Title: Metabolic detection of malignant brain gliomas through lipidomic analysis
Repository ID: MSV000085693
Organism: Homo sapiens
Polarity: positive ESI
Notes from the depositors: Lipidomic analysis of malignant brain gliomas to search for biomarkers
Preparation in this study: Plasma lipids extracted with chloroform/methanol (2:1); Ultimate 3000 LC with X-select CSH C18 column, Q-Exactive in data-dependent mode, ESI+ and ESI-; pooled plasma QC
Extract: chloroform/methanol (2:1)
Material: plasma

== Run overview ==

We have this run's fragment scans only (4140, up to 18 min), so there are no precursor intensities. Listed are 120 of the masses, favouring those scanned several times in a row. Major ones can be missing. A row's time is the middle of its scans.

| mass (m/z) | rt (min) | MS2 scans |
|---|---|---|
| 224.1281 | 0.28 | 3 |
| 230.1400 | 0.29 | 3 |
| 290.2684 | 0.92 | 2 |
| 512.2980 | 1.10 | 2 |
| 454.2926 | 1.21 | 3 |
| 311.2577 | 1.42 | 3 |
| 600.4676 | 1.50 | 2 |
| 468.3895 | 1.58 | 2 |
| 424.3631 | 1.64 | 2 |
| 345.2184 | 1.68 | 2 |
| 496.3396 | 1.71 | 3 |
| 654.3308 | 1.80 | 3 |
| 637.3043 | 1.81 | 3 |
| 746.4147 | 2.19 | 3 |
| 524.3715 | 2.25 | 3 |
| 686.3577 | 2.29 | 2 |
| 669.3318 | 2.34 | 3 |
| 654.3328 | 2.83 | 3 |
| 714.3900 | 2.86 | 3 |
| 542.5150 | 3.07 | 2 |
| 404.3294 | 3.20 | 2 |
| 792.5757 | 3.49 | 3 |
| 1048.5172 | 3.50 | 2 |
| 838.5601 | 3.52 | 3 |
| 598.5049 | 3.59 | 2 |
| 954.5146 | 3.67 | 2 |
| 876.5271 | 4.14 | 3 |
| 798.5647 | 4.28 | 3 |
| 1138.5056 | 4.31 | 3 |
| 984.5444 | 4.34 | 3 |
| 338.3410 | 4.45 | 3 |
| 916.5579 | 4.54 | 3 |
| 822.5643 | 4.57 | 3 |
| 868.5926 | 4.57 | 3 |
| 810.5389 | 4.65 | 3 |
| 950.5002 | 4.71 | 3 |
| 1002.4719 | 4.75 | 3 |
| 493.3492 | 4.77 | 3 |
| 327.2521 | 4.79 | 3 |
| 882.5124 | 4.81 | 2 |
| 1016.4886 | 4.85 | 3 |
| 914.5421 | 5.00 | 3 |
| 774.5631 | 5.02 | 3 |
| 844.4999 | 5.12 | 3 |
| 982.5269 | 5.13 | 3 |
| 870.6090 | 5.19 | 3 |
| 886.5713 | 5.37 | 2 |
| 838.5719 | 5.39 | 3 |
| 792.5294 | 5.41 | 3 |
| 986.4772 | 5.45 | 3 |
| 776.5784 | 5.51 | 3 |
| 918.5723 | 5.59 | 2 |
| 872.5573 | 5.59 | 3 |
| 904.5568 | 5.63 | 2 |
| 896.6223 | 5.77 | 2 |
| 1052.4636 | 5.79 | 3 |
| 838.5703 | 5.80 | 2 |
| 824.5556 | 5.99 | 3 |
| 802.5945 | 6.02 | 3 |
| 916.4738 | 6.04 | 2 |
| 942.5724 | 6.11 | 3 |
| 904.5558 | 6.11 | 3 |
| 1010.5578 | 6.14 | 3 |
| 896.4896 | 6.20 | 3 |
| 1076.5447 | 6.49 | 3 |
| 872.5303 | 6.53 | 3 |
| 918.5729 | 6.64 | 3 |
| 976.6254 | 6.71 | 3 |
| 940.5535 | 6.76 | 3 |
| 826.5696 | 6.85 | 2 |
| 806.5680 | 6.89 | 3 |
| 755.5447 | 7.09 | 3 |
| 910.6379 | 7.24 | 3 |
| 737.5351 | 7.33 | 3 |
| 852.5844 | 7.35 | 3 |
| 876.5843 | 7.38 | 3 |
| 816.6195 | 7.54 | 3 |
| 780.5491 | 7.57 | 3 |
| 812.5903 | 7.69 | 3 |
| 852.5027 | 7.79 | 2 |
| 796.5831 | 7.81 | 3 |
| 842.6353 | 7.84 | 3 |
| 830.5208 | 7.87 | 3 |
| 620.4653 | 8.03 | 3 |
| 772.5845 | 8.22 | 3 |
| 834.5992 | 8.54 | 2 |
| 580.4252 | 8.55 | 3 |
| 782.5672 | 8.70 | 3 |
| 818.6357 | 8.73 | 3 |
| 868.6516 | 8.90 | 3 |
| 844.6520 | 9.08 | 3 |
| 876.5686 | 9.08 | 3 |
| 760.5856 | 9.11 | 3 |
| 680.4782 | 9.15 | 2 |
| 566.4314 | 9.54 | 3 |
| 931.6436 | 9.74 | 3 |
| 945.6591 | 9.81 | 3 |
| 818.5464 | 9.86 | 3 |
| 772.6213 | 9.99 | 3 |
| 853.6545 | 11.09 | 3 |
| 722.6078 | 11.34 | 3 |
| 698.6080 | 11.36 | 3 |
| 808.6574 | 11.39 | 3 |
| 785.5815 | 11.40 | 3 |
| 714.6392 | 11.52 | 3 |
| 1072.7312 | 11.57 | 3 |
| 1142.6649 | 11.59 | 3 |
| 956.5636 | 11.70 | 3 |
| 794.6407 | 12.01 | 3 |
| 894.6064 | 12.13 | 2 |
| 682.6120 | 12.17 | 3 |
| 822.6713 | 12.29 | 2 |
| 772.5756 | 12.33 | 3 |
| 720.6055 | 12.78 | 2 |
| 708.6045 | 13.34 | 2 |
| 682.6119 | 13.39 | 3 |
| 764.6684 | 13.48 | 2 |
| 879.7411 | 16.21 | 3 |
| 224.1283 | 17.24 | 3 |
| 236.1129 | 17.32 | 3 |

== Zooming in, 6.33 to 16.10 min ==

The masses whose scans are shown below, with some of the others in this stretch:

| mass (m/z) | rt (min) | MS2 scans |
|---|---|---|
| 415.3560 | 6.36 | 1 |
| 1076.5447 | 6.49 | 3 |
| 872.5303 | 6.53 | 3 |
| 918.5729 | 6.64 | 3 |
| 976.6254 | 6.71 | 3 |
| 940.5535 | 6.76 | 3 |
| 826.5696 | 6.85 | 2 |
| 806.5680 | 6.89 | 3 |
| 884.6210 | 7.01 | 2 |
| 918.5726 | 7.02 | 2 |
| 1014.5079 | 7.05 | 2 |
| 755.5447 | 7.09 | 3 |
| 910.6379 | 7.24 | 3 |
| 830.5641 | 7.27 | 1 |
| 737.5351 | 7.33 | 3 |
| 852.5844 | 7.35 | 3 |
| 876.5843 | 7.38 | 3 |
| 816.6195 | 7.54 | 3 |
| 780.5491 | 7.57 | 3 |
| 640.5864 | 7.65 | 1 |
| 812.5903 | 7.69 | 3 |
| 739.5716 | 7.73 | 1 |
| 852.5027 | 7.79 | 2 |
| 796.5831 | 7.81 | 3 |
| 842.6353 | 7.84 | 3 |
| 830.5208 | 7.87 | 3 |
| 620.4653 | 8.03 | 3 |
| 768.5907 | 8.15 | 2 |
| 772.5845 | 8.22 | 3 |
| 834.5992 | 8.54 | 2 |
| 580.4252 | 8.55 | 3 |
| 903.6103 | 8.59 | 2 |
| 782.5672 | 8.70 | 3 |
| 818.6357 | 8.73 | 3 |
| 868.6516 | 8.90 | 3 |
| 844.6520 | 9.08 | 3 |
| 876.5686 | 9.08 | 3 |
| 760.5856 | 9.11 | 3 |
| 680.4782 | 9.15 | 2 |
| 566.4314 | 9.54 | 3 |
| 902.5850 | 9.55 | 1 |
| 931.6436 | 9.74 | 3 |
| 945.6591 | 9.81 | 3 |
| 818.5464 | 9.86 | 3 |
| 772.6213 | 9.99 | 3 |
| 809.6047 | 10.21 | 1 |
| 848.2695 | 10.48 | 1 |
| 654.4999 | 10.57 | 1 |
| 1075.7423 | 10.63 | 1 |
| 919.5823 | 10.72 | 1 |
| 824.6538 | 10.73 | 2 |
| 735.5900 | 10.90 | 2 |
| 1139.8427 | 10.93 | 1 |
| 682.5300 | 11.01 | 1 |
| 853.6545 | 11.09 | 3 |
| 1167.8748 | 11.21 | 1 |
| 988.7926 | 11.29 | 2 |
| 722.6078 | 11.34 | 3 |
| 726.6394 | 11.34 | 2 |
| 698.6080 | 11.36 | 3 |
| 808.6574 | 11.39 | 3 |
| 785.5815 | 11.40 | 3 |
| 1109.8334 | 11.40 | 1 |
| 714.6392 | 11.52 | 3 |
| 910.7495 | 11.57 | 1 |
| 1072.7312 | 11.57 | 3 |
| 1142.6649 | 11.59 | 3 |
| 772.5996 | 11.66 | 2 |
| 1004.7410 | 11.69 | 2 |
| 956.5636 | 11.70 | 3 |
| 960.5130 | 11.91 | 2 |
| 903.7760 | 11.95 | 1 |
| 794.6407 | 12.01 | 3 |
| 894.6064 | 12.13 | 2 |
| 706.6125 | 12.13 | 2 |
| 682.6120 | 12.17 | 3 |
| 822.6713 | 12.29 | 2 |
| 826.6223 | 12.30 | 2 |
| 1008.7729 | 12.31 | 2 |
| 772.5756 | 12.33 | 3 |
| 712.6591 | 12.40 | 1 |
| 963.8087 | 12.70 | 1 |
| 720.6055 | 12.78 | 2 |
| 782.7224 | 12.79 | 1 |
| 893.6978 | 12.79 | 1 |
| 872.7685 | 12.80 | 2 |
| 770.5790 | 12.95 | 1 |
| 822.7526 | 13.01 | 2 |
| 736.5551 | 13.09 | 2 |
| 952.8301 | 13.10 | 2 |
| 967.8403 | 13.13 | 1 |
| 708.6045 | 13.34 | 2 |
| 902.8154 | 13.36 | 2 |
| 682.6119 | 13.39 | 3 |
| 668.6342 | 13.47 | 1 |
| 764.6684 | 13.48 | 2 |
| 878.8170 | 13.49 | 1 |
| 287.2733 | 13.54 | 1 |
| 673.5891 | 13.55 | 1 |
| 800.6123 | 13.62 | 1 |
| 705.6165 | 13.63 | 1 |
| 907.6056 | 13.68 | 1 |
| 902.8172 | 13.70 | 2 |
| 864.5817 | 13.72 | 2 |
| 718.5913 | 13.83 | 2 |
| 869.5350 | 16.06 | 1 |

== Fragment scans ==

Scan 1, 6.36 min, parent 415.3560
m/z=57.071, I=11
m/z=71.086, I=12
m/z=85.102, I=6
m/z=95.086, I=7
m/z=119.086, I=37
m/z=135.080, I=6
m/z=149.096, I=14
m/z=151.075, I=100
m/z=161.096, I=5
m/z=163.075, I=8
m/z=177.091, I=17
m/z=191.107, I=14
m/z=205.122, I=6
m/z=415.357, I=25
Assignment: Ion formula C28H47O2+; adduct and structure open. (p = 0.98).
Candidates for C28H46O2 [M+H]+, with the chance of each:
  CC(C)=CCCC(C)CCCC(C)CCCC1(C)CCc2cc(O)c(C)c(C)c2O1 0.16
  CC(=CCCC(C)CCCC1(C)CCc2c(C)c(O)cc(C)c2O1)CCCC(C)C 0.08
  CC(=CCC1=CC(=O)C(C)=C(C)C1=O)CCCC(C)CCCC(C)CCCC(C)C 0.07
  none of these 0.69
Peak formulas, by exact mass:
  57.071: C4H9+
  71.086: C5H11+
  85.102: C6H13+
  95.086: C7H11+
  119.086: C9H11+
  135.080: C9H11O+
  149.096: C10H13O+
  151.075: C9H11O2+
  161.096: C11H13O+
  163.075: C10H11O2+
  177.091: C11H13O2+
  191.107: C12H15O2+
  205.122: C13H17O2+
  415.357: C28H47O2+ precursor

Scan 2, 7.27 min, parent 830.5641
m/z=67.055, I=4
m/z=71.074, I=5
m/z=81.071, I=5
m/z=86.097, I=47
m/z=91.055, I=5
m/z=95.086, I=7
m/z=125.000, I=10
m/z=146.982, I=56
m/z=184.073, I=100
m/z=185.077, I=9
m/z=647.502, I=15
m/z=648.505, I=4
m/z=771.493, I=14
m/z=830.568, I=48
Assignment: Ion formula C46H82NNaO8P+; adduct and structure open. (p = 0.92). Likely class: Glycerophospholipids.
Peak formulas, by exact mass:
  67.055: C5H7+
  81.071: C6H9+
  86.097: C5H12N+
  91.055: C7H7+
  95.086: C7H11+
  146.982: C2H5NaO4P+
  771.493: C43H73NaO8P+ (C3H9N lost)
  830.568: C46H82NNaO8P+ precursor

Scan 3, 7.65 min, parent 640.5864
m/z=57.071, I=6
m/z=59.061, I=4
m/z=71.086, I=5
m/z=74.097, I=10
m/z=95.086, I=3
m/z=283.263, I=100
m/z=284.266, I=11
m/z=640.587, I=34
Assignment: Ion formula probably C39H78NO5+.
Peak formulas, by exact mass:
  57.071: C4H9+
  71.086: C5H11+
  283.263: C18H35O2+
  640.587: C39H78NO5+ precursor

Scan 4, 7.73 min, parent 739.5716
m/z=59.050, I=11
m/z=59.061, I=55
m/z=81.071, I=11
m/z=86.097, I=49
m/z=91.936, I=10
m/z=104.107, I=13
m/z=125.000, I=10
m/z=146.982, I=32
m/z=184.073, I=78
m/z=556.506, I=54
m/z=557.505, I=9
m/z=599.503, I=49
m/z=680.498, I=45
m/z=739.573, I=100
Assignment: Ion formula C40H81N2NaO6P+; adduct and structure open. (p = 0.92).
Peak formulas, by exact mass:
  59.050: C3H7O+
  59.061: C2H7N2+
  81.071: C6H9+
  86.097: C5H12N+
  104.107: C5H14NO+
  146.982: C2H5NaO4P+
  680.498: C37H72NNaO6P+ (C3H9N lost)
  739.573: C40H81N2NaO6P+ precursor

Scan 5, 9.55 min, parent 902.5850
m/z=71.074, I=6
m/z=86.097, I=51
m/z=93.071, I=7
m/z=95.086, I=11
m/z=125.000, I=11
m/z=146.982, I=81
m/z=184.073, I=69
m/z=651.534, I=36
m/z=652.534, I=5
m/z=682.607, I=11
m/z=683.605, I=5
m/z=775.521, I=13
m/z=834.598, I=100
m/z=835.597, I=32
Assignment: Ion formula C49H86NNaO10P+; adduct and structure open. Another ion of the same compound would help confirm this. (p = 0.91).
Peak formulas, by exact mass:
  86.097: C5H12N+
  93.071: C7H9+
  95.086: C7H11+
  146.982: C2H5NaO4P+

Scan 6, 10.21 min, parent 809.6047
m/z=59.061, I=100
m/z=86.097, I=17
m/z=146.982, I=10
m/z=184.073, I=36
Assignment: Small ions: 86.097 C5H12N+, 59.061 C2H7N2+.

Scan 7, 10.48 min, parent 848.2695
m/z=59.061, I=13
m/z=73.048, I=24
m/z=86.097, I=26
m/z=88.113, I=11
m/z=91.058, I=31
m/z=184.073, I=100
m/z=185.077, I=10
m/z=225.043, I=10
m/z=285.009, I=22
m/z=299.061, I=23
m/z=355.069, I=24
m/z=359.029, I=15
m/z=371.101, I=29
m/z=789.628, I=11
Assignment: Small ions: 88.113 C5H14N+, 86.097 C5H12N+, 59.061 C2H7N2+.

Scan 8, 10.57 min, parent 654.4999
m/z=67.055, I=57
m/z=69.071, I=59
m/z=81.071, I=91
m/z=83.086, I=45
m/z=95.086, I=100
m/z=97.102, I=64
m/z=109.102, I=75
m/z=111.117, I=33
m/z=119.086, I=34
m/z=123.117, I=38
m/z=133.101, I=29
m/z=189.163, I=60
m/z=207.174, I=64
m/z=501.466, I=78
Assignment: Small ions: 133.101 C10H13+, 123.117 C9H15+, 119.086 C9H11+, 111.117 C8H15+, 109.102 C8H13+, 97.102 C7H13+, 95.086 C7H11+, 83.086 C6H11+, 81.071 C6H9+, 69.071 C5H9+, 67.055 C5H7+.

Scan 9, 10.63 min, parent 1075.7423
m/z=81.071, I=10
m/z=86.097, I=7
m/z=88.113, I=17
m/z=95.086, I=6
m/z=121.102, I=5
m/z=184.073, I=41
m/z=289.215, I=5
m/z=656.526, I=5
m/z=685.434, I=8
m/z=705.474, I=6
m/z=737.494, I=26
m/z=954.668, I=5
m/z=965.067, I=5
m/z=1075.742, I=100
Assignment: Small ions: 121.102 C9H13+, 95.086 C7H11+, 88.113 C5H14N+, 86.097 C5H12N+, 81.071 C6H9+.

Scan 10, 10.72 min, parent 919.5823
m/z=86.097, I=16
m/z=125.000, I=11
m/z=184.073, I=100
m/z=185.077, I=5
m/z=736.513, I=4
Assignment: Ion formula probably C50H84N2O11P+. (p = 0.72).
Candidates for C50H80NO11P [M+NH4]+, with the chance of each:
  CCC=CCC=CCC=CCC=CCC=CCC=CCCC(=O)OCC(COP(=O)([O-])OCC[N+](C)(C)C)OC(=O)CCCC=CCC1C(O)CC(=O)C1C=CC(O)CCCCC 0.09
  CCC=CCC=CCC=CCC=CCC=CCC=CCCC(=O)OCC(COP(=O)([O-])OCC[N+](C)(C)C)OC(=O)CCCC=CCC1C(=O)CC(O)C1C=CC(O)CCCCC 0.05
  CCC=CCC=CCC=CCC=CCC=CCC=CCCC(=O)OC(COC(=O)CCCC=CCC1C(O)CC(=O)C1C=CC(O)CCCCC)COP(=O)([O-])OCC[N+](C)(C)C 0.03
  none of these 0.83
Peak formulas, by exact mass:
  86.097: C5H12N+
  125.000: C2H6O4P+

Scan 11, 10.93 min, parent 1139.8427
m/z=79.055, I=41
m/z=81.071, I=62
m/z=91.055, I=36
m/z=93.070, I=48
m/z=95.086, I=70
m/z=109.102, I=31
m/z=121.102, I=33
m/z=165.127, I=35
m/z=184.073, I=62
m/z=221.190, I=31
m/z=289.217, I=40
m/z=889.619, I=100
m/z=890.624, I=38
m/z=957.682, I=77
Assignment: Small ions: 121.102 C9H13+, 109.102 C8H13+, 95.086 C7H11+, 93.070 C7H9+, 91.055 C7H7+, 81.071 C6H9+, 79.055 C6H7+. Often a marker: 91.055 (benzyl or tropylium); isomers are possible.

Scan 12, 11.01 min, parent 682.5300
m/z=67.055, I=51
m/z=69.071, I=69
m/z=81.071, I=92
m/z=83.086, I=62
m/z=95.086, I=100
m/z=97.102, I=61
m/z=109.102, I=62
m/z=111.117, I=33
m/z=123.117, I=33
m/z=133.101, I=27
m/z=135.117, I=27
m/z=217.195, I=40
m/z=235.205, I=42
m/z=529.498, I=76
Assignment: Small ions: 135.117 C10H15+, 133.101 C10H13+, 123.117 C9H15+, 111.117 C8H15+, 109.102 C8H13+, 97.102 C7H13+, 95.086 C7H11+, 83.086 C6H11+, 81.071 C6H9+, 69.071 C5H9+, 67.055 C5H7+.

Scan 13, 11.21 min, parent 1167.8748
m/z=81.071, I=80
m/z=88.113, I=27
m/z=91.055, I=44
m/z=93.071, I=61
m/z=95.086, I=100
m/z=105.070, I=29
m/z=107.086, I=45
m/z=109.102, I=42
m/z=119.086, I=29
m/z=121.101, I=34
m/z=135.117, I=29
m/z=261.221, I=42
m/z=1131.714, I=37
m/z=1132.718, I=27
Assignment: Small ions: 135.117 C10H15+, 121.101 C9H13+, 119.086 C9H11+, 109.102 C8H13+, 107.086 C8H11+, 105.070 C8H9+, 95.086 C7H11+, 93.071 C7H9+, 91.055 C7H7+, 88.113 C5H14N+, 81.071 C6H9+. Often a marker: 91.055 (benzyl or tropylium); isomers are possible.

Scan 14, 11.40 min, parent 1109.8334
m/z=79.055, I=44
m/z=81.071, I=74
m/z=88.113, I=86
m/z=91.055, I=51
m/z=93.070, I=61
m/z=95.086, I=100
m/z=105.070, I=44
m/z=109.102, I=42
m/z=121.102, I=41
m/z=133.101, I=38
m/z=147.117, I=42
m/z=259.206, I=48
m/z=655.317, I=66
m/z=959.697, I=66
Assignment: Small ions: 147.117 C11H15+, 133.101 C10H13+, 121.102 C9H13+, 109.102 C8H13+, 105.070 C8H9+, 95.086 C7H11+, 93.070 C7H9+, 91.055 C7H7+, 88.113 C5H14N+, 81.071 C6H9+, 79.055 C6H7+. Often a marker: 91.055 (benzyl or tropylium); isomers are possible.

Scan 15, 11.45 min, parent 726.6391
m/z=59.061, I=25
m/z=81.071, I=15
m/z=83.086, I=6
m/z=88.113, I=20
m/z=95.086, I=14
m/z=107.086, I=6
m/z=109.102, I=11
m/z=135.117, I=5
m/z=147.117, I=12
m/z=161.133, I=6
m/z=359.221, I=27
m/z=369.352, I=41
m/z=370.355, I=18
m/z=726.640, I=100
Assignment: Ion formula C47H84NO4+; adduct and structure open. (p = 0.92). Likely class: Steroids and steroid derivatives.
Peak formulas, by exact mass:
  81.071: C6H9+
  83.086: C6H11+
  95.086: C7H11+
  107.086: C8H11+
  109.102: C8H13+
  135.117: C10H15+
  147.117: C11H15+
  161.133: C12H17+
  359.221: C22H31O4+
  369.352: C27H45+
  726.640: C47H84NO4+ precursor

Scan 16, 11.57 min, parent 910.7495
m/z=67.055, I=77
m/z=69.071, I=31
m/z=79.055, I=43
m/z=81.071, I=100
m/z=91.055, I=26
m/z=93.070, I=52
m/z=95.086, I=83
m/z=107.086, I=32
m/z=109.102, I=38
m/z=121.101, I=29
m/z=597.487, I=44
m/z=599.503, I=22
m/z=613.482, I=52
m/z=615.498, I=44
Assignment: Ion formula C57H100NO7+; adduct and structure open. (p = 0.96).
Peak formulas, by exact mass:
  67.055: C5H7+
  69.071: C5H9+
  79.055: C6H7+
  81.071: C6H9+
  91.055: C7H7+
  93.070: C7H9+
  95.086: C7H11+
  107.086: C8H11+
  109.102: C8H13+
  121.101: C9H13+
  597.487: C39H65O4+
  599.503: C39H67O4+
  613.482: C39H65O5+
  615.498: C39H67O5+

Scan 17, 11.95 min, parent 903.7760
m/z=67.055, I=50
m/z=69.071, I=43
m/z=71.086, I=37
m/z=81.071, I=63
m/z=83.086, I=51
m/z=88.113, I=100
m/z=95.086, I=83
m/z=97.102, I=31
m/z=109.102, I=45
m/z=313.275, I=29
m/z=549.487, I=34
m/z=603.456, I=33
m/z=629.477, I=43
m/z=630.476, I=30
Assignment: Ion formula C55H103N2O7+; adduct and structure open. Another ion of the same compound would help confirm this. (p = 0.95).
Peak formulas, by exact mass:
  67.055: C5H7+
  69.071: C5H9+
  71.086: C5H11+
  81.071: C6H9+
  83.086: C6H11+
  88.113: C5H14N+
  95.086: C7H11+
  97.102: C7H13+
  109.102: C8H13+
  313.275: C19H37O3+
  603.456: C36H61NO6+•

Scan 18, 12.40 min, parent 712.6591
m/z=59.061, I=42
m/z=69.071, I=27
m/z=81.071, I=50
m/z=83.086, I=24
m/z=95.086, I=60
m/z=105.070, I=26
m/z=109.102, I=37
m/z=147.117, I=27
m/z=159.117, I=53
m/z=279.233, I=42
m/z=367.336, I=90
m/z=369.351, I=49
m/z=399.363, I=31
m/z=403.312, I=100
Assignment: Ion formula C47H86NO3+; adduct and structure open. (p = 0.98). Likely class: Steroids and steroid derivatives.
Peak formulas, by exact mass:
  69.071: C5H9+
  81.071: C6H9+
  83.086: C6H11+
  95.086: C7H11+
  105.070: C8H9+
  109.102: C8H13+
  147.117: C11H15+
  159.117: C12H15+
  279.233: C18H31O2+
  367.336: C27H43+
  369.351: C27H45+
  399.363: C28H47O+
  403.312: C25H41NO3+•

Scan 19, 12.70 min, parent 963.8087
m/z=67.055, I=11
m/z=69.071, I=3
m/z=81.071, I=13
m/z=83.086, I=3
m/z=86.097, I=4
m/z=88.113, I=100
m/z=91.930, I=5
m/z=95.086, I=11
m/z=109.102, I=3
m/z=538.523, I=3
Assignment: Ion formula C61H107N2O6+; adduct and structure open. Another ion of the same compound would help confirm this. (p = 0.91).
Peak formulas, by exact mass:
  67.055: C5H7+
  81.071: C6H9+
  88.113: C5H14N+
  95.086: C7H11+

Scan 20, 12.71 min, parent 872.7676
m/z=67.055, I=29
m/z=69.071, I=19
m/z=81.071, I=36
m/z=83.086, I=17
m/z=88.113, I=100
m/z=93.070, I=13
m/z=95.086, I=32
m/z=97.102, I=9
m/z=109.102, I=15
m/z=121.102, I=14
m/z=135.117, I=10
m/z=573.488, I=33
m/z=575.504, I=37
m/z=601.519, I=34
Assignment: Ion formula C55H102NO6+; adduct and structure open. (p = 0.99). Likely class: Glycerolipids.
Peak formulas, by exact mass:
  67.055: C5H7+
  69.071: C5H9+
  81.071: C6H9+
  83.086: C6H11+
  93.070: C7H9+
  95.086: C7H11+
  97.102: C7H13+
  109.102: C8H13+
  121.102: C9H13+
  135.117: C10H15+
  573.488: C37H65O4+
  575.504: C37H67O4+
  601.519: C39H69O4+

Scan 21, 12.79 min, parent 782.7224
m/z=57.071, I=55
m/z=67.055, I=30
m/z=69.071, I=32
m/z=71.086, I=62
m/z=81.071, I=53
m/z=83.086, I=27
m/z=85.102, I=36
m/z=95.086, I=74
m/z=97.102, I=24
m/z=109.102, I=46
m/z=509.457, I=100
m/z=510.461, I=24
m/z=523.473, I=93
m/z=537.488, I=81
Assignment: Ion formula C48H96NO6+; adduct and structure open. (p = 1.00). Likely class: Glycerolipids.
Peak formulas, by exact mass:
  57.071: C4H9+
  67.055: C5H7+
  69.071: C5H9+
  71.086: C5H11+
  81.071: C6H9+
  83.086: C6H11+
  85.102: C6H13+
  95.086: C7H11+
  97.102: C7H13+
  109.102: C8H13+
  509.457: C32H61O4+
  523.473: C33H63O4+
  537.488: C34H65O4+

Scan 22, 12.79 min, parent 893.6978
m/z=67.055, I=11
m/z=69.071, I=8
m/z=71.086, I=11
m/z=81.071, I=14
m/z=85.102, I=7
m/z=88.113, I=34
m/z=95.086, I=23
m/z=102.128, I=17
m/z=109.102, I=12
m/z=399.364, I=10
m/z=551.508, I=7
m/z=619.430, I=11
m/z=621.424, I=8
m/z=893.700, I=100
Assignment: Ion formula probably C55H98KO6+. (p = 0.54).
Peak formulas, by exact mass:
  67.055: C5H7+
  69.071: C5H9+
  71.086: C5H11+
  81.071: C6H9+
  85.102: C6H13+
  95.086: C7H11+
  109.102: C8H13+
  399.364: C28H47O+
  551.508: C35H67O4+
  893.700: C55H98KO6+ precursor

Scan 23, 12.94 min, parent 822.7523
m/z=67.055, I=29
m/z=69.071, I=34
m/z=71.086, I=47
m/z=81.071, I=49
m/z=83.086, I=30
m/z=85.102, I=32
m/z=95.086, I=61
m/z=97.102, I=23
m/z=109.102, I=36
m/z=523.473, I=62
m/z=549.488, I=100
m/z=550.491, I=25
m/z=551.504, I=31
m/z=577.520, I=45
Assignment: [M+NH4]+ of TG 48:1, C51H96O6 (rule-based lipid annotation).
Peak formulas, by exact mass:
  67.055: C5H7+
  69.071: C5H9+
  71.086: C5H11+
  81.071: C6H9+
  83.086: C6H11+
  85.102: C6H13+
  95.086: C7H11+
  97.102: C7H13+
  109.102: C8H13+
  523.473: C33H63O4+
  549.488: C35H65O4+
  551.504: C35H67O4+
  577.520: C37H69O4+

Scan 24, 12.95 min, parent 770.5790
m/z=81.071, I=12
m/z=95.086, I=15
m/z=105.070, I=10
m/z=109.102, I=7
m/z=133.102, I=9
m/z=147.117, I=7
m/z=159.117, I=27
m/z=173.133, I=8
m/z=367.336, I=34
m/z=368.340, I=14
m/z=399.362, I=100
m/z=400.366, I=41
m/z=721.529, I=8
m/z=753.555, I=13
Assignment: Losses from the precursor: NH3 to 753.555. Small ions: 173.133 C13H17+, 159.117 C12H15+, 147.117 C11H15+, 133.102 C10H13+, 109.102 C8H13+, 105.070 C8H9+, 95.086 C7H11+, 81.071 C6H9+.

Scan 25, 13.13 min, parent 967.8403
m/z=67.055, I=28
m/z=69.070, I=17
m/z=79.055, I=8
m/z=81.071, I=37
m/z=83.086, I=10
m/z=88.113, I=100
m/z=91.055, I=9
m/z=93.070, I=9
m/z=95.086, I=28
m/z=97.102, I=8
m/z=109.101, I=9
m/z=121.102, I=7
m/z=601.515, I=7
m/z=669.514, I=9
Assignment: Ion formula C61H111N2O6+; adduct and structure open. Another ion of the same compound would help confirm this. (p = 0.93).
Peak formulas, by exact mass:
  67.055: C5H7+
  69.070: C5H9+
  79.055: C6H7+
  81.071: C6H9+
  83.086: C6H11+
  88.113: C5H14N+
  91.055: C7H7+
  93.070: C7H9+
  95.086: C7H11+
  97.102: C7H13+
  109.101: C8H13+
  121.102: C9H13+
  601.515: C34H69N2O6+
  669.514: C42H69O6+

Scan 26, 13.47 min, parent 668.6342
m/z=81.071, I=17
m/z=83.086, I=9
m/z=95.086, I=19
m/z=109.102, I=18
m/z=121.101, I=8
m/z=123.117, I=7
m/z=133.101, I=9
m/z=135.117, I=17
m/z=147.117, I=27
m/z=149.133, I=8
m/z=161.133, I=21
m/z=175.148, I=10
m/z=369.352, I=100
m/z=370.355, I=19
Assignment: Level 3: CE 18:1 | C45H78O2 | [M+NH4]+.
Peak formulas, by exact mass:
  81.071: C6H9+
  83.086: C6H11+
  95.086: C7H11+
  109.102: C8H13+
  121.101: C9H13+
  123.117: C9H15+
  133.101: C10H13+
  135.117: C10H15+
  147.117: C11H15+
  149.133: C11H17+
  161.133: C12H17+
  175.148: C13H19+
  369.352: C27H45+

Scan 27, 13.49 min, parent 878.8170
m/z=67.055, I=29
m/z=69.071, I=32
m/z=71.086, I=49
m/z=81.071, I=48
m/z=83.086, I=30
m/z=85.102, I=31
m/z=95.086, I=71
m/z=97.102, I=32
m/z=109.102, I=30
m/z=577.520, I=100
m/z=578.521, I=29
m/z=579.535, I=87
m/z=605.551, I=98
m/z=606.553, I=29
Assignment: Lipid: TG 52:1 (C55H104O6, [M+NH4]+).
Peak formulas, by exact mass:
  67.055: C5H7+
  69.071: C5H9+
  71.086: C5H11+
  81.071: C6H9+
  83.086: C6H11+
  85.102: C6H13+
  95.086: C7H11+
  97.102: C7H13+
  109.102: C8H13+
  577.520: C37H69O4+
  579.535: C37H71O4+
  605.551: C39H73O4+

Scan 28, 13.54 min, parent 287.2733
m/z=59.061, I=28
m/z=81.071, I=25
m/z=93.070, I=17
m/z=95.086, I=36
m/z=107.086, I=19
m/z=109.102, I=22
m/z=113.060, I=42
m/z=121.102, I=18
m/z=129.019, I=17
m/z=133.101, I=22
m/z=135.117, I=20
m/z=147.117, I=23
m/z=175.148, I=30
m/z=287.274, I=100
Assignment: Ion formula C21H35+; adduct and structure open. (p = 0.99).
Peak formulas, by exact mass:
  81.071: C6H9+
  93.070: C7H9+
  95.086: C7H11+
  107.086: C8H11+
  109.102: C8H13+
  121.102: C9H13+
  133.101: C10H13+
  135.117: C10H15+
  147.117: C11H15+
  175.148: C13H19+
  287.274: C21H35+ precursor

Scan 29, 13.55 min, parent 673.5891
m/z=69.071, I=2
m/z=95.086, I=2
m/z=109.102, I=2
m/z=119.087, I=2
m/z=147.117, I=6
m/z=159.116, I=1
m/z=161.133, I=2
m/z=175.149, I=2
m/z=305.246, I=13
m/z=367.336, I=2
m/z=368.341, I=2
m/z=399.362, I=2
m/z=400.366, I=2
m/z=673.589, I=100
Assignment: Comes out with scan 26, and the two masses fit one molecule, C45H78O2, as [M+NH4]+ there and [M+Na]+ here. So this ion is probably C45H78NaO2+.
Peak formulas, by exact mass:
  69.071: C5H9+
  95.086: C7H11+
  109.102: C8H13+
  119.087: C9H11+
  147.117: C11H15+
  159.116: C12H15+
  161.133: C12H17+
  175.149: C13H19+
  305.246: C18H34NaO2+
  673.589: C45H78NaO2+ precursor

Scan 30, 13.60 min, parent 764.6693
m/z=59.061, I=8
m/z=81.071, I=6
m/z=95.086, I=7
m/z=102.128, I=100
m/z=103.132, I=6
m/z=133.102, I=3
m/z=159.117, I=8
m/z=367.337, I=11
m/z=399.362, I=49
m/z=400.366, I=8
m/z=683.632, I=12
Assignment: Small ions: 159.117 C12H15+, 102.128 C6H16N+, 95.086 C7H11+, 81.071 C6H9+, 59.061 C2H7N2+.

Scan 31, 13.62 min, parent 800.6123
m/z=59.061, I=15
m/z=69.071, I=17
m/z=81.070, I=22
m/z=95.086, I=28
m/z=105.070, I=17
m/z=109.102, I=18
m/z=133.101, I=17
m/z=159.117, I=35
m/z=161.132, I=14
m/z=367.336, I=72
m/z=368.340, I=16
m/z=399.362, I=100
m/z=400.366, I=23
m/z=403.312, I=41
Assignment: Small ions: 133.101 C10H13+, 109.102 C8H13+, 105.070 C8H9+, 95.086 C7H11+, 81.070 C6H9+, 69.071 C5H9+, 59.061 C2H7N2+.

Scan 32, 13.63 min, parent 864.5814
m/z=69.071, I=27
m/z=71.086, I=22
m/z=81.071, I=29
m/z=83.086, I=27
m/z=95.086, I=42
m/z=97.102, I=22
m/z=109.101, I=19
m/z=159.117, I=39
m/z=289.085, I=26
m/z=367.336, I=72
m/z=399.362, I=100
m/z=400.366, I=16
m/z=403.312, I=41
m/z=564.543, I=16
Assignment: Small ions: 159.117 C12H15+, 109.101 C8H13+, 97.102 C7H13+, 95.086 C7H11+, 83.086 C6H11+, 81.071 C6H9+, 71.086 C5H11+, 69.071 C5H9+.

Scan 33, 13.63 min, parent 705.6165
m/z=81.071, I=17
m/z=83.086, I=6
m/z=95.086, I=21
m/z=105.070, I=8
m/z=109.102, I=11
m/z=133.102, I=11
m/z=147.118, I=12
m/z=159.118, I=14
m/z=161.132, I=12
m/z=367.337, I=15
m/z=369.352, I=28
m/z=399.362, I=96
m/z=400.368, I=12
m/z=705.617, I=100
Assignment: Ion formula probably C46H82NaO3+. (p = 0.58).
Peak formulas, by exact mass:
  81.071: C6H9+
  83.086: C6H11+
  95.086: C7H11+
  105.070: C8H9+
  109.102: C8H13+
  133.102: C10H13+
  147.118: C11H15+
  159.118: C12H15+
  161.132: C12H17+
  705.617: C46H82NaO3+ precursor

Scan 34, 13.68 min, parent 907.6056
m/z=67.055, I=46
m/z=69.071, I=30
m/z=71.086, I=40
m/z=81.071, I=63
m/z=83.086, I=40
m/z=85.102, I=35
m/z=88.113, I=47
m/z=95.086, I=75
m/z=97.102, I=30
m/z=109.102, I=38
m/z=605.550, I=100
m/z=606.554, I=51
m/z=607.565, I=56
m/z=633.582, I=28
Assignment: Small ions: 109.102 C8H13+, 97.102 C7H13+, 95.086 C7H11+, 88.113 C5H14N+, 85.102 C6H13+, 83.086 C6H11+, 81.071 C6H9+, 71.086 C5H11+, 69.071 C5H9+, 67.055 C5H7+.

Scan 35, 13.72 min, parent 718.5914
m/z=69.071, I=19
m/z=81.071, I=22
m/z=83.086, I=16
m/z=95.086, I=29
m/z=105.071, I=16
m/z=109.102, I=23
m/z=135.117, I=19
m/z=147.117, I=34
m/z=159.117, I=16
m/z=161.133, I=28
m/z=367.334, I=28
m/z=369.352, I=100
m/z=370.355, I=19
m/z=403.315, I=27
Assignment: Small ions: 161.133 C12H17+, 159.117 C12H15+, 147.117 C11H15+, 135.117 C10H15+, 109.102 C8H13+, 105.071 C8H9+, 95.086 C7H11+, 83.086 C6H11+, 81.071 C6H9+, 69.071 C5H9+.

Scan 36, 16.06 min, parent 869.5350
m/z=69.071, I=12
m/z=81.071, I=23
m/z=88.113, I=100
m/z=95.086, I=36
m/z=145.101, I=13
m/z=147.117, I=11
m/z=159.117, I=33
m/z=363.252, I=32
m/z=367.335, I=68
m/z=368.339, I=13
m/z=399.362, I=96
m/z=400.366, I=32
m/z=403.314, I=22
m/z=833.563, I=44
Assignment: Ion formula probably C45H77N2O14+. (p = 0.58).
Peak formulas, by exact mass:
  69.071: C5H9+
  81.071: C6H9+
  88.113: C5H14N+
  95.086: C7H11+
  145.101: C11H13+
  147.117: C11H15+
  159.117: C12H15+
  403.314: C28H39N2+

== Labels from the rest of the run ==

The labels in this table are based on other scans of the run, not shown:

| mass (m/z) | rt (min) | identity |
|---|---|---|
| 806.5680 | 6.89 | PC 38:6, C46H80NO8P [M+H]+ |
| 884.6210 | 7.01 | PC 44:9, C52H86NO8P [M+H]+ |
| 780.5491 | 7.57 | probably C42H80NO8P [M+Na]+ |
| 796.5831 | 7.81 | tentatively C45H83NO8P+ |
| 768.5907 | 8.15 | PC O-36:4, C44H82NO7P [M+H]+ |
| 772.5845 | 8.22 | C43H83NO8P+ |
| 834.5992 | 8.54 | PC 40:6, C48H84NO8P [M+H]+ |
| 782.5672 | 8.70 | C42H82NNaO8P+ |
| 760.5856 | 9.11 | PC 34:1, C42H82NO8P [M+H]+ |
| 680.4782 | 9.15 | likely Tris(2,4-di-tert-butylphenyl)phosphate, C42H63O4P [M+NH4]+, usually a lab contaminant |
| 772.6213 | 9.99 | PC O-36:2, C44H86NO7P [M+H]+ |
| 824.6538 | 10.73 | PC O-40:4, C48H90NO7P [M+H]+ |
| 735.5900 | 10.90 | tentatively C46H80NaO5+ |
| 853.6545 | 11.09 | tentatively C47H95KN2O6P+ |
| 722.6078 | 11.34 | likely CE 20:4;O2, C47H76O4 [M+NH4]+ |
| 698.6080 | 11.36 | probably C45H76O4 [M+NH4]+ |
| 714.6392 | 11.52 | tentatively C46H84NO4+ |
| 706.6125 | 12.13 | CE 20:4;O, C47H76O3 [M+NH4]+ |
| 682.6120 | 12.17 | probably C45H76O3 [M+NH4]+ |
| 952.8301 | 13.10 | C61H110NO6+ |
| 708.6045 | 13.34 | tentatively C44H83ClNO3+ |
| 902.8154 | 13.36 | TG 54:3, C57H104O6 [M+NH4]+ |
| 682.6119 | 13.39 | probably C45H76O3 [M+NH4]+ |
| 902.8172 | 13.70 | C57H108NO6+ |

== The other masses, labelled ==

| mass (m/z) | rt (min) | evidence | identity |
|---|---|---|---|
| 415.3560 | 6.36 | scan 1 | C28H47O2+ |
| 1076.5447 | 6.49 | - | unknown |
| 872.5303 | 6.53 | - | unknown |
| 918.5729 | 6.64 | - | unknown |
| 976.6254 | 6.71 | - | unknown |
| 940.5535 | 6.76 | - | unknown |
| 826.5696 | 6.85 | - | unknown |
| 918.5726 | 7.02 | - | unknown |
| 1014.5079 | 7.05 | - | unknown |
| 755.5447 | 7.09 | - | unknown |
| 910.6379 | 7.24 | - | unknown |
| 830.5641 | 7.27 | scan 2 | C46H82NNaO8P+ |
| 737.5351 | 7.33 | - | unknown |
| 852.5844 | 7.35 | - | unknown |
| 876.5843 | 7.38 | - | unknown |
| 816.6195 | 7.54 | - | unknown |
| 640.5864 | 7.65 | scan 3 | tentatively C39H78NO5+ |
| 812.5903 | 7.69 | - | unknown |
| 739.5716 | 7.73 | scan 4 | C40H81N2NaO6P+ |
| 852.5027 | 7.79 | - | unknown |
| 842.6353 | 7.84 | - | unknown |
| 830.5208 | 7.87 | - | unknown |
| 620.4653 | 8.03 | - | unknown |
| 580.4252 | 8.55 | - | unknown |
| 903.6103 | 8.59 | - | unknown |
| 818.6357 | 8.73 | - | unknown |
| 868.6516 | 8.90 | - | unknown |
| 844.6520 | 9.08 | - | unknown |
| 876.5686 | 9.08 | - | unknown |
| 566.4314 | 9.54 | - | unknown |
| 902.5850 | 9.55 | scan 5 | probably C49H86NNaO10P+ |
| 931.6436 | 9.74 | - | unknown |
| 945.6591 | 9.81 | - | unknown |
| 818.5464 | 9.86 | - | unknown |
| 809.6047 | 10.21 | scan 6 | unknown |
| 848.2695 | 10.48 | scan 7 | unknown |
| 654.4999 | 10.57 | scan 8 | unknown |
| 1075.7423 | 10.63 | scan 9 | unknown |
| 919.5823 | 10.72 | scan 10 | tentatively C50H84N2O11P+ |
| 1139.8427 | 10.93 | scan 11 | unknown |
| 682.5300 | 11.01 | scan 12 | unknown |
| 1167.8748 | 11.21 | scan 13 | unknown |
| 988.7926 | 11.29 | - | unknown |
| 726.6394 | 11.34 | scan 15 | C47H84NO4+ |
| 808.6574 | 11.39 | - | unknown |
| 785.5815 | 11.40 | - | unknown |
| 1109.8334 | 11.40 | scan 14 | unknown |
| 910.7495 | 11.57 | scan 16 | C57H100NO7+ |
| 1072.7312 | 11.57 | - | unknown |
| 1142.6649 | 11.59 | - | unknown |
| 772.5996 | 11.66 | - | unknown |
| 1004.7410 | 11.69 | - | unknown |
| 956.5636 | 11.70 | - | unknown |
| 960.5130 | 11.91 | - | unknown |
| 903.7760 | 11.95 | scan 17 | probably C55H103N2O7+ |
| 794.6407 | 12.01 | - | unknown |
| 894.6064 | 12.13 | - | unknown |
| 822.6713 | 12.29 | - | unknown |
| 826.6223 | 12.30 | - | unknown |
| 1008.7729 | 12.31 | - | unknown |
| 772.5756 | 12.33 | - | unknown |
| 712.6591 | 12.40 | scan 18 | C47H86NO3+ |
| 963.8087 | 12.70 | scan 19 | probably C61H107N2O6+ |
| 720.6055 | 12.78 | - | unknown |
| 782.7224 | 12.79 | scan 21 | C48H96NO6+ |
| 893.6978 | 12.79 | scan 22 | tentatively C55H98KO6+ |
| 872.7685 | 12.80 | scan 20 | C55H102NO6+ |
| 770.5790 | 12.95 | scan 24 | unknown |
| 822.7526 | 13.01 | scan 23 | TG 48:1, C51H96O6 [M+NH4]+ |
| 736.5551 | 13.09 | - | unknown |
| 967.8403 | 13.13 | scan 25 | probably C61H111N2O6+ |
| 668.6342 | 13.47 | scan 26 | CE 18:1, C45H78O2 [M+NH4]+ |
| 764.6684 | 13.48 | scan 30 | unknown |
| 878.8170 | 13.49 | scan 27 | TG 52:1, C55H104O6 [M+NH4]+ |
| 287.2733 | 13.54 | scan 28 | C21H35+ |
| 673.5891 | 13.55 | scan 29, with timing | probably [M+Na]+ of the molecule that gives 668.6342 (CE 18:1) |
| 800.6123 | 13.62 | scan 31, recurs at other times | unknown (perhaps background, or a peak's tail) |
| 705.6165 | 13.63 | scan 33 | tentatively C46H82NaO3+ |
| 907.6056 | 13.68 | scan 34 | unknown |
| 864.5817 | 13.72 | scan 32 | unknown |
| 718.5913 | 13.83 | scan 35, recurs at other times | unknown (perhaps background, or a peak's tail) |
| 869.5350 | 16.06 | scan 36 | tentatively C45H77N2O14+ |

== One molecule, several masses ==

- At 13.47 min, 2 masses probably come from one molecule, CE 18:1 (C45H78O2): 668.6342 [M+NH4]+ and 673.5891 [M+Na]+.